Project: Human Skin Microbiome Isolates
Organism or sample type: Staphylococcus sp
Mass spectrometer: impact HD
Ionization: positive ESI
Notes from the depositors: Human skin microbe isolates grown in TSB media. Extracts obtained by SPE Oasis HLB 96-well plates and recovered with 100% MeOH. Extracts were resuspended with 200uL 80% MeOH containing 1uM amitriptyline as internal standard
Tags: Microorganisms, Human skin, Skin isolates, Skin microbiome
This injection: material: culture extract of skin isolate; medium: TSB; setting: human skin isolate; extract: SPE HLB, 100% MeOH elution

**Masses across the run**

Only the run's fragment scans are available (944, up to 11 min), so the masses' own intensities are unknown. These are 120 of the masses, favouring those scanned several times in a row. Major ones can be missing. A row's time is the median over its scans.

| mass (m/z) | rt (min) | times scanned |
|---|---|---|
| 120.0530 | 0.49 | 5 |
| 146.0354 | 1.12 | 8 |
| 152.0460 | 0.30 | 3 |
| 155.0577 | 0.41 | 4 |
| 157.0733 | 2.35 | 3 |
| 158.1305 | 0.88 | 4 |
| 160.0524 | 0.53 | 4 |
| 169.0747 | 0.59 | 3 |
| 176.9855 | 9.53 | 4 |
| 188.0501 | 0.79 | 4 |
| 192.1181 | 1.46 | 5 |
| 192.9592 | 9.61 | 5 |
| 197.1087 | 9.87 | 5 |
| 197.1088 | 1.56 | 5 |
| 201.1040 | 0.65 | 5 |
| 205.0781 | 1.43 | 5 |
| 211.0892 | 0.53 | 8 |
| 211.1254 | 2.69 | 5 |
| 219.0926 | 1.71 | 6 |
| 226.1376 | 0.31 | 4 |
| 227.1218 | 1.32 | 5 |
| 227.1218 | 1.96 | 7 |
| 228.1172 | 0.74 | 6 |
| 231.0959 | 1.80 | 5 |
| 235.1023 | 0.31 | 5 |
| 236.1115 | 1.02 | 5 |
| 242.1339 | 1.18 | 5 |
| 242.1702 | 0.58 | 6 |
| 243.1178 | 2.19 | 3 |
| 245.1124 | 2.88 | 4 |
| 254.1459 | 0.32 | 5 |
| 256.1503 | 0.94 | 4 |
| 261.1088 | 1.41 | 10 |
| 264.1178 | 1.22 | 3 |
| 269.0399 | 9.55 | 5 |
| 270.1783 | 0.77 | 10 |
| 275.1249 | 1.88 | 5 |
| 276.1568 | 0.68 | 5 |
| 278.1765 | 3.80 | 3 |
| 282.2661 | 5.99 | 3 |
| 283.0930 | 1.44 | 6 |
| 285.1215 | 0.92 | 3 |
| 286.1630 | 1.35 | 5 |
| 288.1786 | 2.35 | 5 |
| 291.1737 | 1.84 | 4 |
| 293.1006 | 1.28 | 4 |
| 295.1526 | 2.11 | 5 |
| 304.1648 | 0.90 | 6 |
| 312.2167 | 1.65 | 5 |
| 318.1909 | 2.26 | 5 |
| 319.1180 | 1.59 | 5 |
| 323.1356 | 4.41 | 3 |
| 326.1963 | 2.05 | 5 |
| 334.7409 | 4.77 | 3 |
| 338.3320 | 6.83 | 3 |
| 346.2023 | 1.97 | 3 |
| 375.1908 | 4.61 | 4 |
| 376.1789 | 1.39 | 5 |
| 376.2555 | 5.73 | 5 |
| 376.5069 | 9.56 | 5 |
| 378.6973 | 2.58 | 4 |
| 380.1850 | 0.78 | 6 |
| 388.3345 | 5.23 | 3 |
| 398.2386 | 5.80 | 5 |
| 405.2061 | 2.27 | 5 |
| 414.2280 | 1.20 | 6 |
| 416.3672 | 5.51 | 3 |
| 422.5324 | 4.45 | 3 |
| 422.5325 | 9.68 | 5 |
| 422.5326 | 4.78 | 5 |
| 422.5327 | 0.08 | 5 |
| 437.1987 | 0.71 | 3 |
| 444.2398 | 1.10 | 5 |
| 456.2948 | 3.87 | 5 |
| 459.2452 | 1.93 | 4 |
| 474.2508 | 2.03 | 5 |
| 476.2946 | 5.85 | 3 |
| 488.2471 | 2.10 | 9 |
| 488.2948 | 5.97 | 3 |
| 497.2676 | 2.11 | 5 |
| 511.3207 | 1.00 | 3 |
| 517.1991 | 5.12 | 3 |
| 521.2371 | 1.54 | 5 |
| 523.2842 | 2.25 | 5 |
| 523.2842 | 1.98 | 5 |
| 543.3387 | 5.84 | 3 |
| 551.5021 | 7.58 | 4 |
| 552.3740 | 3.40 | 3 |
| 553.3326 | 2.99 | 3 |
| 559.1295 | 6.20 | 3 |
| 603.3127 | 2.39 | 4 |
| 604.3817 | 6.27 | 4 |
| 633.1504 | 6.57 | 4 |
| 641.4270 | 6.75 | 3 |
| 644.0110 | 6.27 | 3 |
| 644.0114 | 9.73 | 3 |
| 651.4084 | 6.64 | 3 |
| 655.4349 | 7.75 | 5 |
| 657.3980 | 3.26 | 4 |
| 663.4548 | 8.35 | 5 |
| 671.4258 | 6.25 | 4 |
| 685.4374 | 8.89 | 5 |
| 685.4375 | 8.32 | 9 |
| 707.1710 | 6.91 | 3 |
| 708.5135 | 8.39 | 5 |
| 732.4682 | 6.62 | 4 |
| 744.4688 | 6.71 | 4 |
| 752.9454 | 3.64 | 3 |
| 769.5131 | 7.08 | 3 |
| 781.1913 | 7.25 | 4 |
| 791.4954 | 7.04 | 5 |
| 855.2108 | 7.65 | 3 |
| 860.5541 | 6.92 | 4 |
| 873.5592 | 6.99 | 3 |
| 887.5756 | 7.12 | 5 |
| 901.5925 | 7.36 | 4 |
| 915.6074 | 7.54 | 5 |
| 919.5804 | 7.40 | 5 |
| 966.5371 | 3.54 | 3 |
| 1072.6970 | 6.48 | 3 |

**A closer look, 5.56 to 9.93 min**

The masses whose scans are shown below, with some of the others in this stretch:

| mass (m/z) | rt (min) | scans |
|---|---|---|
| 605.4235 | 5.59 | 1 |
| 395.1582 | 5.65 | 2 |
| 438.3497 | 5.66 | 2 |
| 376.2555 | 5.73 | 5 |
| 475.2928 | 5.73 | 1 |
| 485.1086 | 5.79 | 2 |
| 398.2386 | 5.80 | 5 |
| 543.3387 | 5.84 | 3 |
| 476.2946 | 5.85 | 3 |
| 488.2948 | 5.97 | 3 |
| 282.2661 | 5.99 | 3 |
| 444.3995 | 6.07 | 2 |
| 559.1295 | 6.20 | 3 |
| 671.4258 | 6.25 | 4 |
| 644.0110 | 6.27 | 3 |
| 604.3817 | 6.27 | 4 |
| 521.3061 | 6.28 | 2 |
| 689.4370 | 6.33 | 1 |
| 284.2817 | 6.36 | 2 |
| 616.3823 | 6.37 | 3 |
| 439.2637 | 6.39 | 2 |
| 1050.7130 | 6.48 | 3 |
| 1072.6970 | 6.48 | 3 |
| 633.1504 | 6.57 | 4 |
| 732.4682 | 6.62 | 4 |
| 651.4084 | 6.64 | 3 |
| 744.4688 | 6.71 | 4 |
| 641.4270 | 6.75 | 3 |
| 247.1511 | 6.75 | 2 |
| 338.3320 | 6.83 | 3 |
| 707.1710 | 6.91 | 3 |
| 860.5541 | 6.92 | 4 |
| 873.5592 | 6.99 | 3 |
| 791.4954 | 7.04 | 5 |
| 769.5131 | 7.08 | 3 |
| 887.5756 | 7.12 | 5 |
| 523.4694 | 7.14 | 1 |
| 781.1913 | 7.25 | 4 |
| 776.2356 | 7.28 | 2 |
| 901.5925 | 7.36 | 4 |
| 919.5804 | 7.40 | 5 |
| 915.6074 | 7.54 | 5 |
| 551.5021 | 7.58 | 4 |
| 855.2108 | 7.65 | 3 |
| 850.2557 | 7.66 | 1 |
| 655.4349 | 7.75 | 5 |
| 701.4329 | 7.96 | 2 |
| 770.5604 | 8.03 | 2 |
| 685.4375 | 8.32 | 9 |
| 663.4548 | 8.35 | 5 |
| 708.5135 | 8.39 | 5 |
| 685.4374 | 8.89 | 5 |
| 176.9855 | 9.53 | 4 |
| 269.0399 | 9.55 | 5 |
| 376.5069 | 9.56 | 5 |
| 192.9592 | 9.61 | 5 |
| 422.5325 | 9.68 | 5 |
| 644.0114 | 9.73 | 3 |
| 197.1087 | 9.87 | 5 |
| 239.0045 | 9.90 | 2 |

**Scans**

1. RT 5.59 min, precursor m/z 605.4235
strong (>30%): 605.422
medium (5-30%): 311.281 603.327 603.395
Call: Tentative composition C36H59N2NaO2P+. A better scan would help confirm this.

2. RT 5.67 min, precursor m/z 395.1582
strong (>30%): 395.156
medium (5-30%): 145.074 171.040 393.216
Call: Tentative composition C20H24N2NaO5+. Estimated probability 0.87.

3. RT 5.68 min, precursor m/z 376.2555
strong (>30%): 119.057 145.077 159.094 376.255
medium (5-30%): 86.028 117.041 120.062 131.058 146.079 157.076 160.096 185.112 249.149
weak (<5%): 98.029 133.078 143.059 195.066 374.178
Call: Fragments with one fitting formula: 157.076 C10H9N2+, 145.077 C9H9N2+.

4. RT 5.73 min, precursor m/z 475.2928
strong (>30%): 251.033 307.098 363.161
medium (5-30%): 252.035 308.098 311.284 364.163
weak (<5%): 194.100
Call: Tentative composition C26H35N8O+. This ion alone may not settle the call. Some main peaks are unassigned, so the spectrum may be mixed.

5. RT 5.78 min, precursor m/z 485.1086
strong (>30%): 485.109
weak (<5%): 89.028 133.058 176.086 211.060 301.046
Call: Reads as siloxane background ion. A better scan would help confirm this. Estimated probability 0.93.

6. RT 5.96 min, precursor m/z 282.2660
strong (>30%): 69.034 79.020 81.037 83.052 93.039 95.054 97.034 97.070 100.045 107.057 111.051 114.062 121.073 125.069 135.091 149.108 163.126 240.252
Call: No confident match or formula.

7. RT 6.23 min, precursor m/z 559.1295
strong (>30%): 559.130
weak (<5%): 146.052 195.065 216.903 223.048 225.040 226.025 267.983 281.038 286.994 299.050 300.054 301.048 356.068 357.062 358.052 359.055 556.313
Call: Tentative composition C26H25ClN6NaO3S+. A better scan would help confirm this. Estimated probability 0.69.
Chance of each structure for C26H25ClN6O3S [M+Na]+: N#CCCN(C1CCCC1)S(=O)(=O)c1ccc(Nc2ncc3c(n2)-c2ccc(Cl)cc2NC(=O)C3)cc1 (0.08) | [C-]#[N+]CCN(C1CCCC1)S(=O)(=O)c1ccc(Nc2ncc3c(n2)-c2ccc(Cl)cc2NC(=O)C3)cc1 (0.03) | other (0.89)

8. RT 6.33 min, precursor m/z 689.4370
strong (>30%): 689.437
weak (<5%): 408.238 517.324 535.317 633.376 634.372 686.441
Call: Tentative composition C34H67NaO10P+. A better scan would help confirm this.

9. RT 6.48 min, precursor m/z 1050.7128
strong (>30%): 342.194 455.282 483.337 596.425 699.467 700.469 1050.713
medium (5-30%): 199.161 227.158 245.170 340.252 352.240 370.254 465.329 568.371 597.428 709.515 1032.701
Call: Neutral losses: H2O to 1032.701. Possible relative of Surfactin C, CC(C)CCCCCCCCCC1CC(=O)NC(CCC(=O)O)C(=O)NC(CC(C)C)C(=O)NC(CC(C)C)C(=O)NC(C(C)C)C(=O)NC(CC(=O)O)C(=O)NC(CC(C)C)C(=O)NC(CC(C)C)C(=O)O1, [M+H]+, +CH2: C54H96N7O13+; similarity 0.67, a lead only.

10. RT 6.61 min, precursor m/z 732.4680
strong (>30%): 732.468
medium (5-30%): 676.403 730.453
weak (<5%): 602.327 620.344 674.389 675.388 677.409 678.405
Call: Neutral losses: C4H8 to 676.403. Formula candidates: C39H67NNaO10+, score 0.23; C41H66NO10+, score 0.11.

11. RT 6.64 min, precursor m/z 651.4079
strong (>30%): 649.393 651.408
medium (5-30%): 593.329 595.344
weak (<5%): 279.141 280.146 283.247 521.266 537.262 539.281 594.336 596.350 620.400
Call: Neutral losses: C4H8 to 595.344. Tentative composition C34H60NaO10+. A better scan would help confirm this.

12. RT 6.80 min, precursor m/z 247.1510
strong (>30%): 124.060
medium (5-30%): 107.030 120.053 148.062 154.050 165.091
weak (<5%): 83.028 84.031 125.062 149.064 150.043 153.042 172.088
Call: No annotation.

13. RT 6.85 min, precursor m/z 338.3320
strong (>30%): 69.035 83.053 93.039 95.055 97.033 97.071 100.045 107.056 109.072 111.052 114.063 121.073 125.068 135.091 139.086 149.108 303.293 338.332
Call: Neutral losses: H2O + NH3 to 303.293.

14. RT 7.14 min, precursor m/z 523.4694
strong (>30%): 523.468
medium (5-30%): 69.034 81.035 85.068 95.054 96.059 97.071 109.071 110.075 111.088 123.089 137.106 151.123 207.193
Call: Fragments with one fitting formula: 151.123 C9H15N2+, 69.034 C4H5O+.

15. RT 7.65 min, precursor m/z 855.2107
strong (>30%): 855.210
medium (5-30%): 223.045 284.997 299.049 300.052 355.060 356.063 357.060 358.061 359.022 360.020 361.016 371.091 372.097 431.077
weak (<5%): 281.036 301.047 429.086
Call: Tentative composition C42H40NaO18+. A better scan would help confirm this. Estimated probability 0.76.

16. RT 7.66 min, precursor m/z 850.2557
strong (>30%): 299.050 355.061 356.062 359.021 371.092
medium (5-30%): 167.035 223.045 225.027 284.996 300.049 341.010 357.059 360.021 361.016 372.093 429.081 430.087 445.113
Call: Tentative composition C42H44NO18+. This ion alone may not settle the call. Estimated probability 0.78.

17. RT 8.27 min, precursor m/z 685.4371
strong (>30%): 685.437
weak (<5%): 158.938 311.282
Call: Composition C42H63NaO4P+; not identified further. This ion alone may not settle the call.

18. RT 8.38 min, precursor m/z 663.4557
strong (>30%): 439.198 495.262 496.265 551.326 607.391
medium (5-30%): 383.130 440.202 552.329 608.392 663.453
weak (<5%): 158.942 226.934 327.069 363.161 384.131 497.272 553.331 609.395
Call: Neutral losses: C4H8 to 607.391. Composition C42H64O4P+; not identified further. A better scan would help confirm this.

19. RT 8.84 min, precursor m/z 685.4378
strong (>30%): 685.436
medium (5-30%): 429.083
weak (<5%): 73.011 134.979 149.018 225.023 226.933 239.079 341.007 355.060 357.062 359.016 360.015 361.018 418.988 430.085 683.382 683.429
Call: Tentative composition C42H63NaO4P+. This ion alone may not settle the call.

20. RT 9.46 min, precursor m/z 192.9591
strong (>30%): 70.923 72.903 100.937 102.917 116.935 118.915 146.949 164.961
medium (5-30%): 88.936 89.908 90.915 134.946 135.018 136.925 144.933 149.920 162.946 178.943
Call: Reads as inorganic or metal-containing ion. Estimated probability 0.80.

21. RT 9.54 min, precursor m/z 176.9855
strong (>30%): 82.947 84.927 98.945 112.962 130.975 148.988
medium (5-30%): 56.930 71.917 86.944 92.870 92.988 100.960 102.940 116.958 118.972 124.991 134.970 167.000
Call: Reads as inorganic or metal-containing ion. Estimated probability 0.80.

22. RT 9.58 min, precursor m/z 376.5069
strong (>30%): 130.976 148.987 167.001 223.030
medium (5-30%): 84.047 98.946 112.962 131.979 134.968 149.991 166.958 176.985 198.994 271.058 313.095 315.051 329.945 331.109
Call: Reads as inorganic or metal-containing ion. A better scan would help confirm this. Estimated probability 0.78.

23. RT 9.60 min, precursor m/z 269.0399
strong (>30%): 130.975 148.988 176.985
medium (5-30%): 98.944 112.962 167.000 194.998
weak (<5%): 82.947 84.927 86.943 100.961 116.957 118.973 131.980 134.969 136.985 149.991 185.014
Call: Reads as inorganic or metal-containing ion. Estimated probability 0.80.

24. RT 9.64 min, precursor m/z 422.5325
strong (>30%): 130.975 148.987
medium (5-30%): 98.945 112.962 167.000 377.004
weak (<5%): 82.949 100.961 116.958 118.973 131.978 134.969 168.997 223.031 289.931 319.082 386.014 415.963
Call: Reads as inorganic or metal-containing ion. Estimated probability 0.80.

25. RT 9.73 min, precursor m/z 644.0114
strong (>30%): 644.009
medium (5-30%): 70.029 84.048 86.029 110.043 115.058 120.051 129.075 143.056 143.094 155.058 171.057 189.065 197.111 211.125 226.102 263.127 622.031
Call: Tentative composition C21H20BrN9NaO5S2+. Estimated probability 0.55.

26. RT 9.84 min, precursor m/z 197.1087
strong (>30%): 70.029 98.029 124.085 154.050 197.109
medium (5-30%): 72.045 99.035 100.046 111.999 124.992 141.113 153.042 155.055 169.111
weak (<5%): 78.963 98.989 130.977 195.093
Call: Reads as inorganic or metal-containing ion. A better scan would help confirm this. Estimated probability 0.66.

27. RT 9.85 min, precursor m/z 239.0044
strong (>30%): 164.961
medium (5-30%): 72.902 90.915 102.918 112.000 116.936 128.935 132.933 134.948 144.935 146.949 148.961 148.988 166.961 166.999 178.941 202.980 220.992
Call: Reads as inorganic or metal-containing ion. Estimated probability 0.80.

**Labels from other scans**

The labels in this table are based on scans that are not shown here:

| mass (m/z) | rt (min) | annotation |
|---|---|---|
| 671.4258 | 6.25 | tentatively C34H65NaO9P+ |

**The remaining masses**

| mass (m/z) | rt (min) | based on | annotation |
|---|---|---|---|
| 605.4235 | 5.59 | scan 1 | tentatively C36H59N2NaO2P+ |
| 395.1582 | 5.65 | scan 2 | tentatively C20H24N2NaO5+ |
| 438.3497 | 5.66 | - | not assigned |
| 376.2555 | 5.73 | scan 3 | not assigned |
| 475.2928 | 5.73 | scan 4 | tentatively C26H35N8O+ (the spectrum may be mixed) |
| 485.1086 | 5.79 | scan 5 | probably a siloxane background ion |
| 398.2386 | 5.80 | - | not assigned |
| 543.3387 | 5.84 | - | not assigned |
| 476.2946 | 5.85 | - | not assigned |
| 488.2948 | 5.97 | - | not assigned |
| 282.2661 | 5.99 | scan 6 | not assigned |
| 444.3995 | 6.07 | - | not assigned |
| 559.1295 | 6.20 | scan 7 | tentatively C26H25ClN6NaO3S+ |
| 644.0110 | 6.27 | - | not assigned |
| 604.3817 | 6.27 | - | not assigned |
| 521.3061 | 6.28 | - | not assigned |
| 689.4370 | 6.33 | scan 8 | tentatively C34H67NaO10P+ |
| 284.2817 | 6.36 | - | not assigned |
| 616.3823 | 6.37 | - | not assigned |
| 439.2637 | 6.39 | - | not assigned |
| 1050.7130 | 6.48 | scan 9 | not assigned |
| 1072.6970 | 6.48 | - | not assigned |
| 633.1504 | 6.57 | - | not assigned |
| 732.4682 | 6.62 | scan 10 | not assigned |
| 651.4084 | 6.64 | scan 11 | tentatively C34H60NaO10+ |
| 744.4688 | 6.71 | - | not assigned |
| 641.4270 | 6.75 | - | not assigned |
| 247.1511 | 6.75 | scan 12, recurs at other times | not assigned (perhaps background, or a peak's tail) |
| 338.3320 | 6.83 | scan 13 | not assigned |
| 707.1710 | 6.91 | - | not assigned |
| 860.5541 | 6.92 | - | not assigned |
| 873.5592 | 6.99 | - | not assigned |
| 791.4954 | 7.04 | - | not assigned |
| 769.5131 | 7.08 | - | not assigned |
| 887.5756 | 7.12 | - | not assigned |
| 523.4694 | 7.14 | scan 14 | not assigned |
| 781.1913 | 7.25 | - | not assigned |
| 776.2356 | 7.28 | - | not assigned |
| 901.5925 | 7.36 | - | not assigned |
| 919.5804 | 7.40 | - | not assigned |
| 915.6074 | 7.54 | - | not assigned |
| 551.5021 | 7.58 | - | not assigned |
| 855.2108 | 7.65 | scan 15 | tentatively C42H40NaO18+ |
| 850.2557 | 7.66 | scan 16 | tentatively C42H44NO18+ |
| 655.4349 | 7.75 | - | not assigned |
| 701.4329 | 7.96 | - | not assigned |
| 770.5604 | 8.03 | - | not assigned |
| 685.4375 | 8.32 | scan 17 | probably C42H63NaO4P+ |
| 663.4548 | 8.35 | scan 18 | probably C42H64O4P+ |
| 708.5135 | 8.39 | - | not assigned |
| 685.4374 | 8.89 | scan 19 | tentatively C42H63NaO4P+ |
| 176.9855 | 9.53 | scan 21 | probably an inorganic or metal-containing ion |
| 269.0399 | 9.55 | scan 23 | probably an inorganic or metal-containing ion |
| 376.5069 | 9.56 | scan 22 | probably an inorganic or metal-containing ion |
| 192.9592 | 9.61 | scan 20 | probably an inorganic or metal-containing ion |
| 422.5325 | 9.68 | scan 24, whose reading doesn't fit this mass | not assigned |
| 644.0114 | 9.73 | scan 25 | tentatively C21H20BrN9NaO5S2+ |
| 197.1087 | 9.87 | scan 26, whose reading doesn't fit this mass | not assigned |
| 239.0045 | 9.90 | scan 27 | probably an inorganic or metal-containing ion |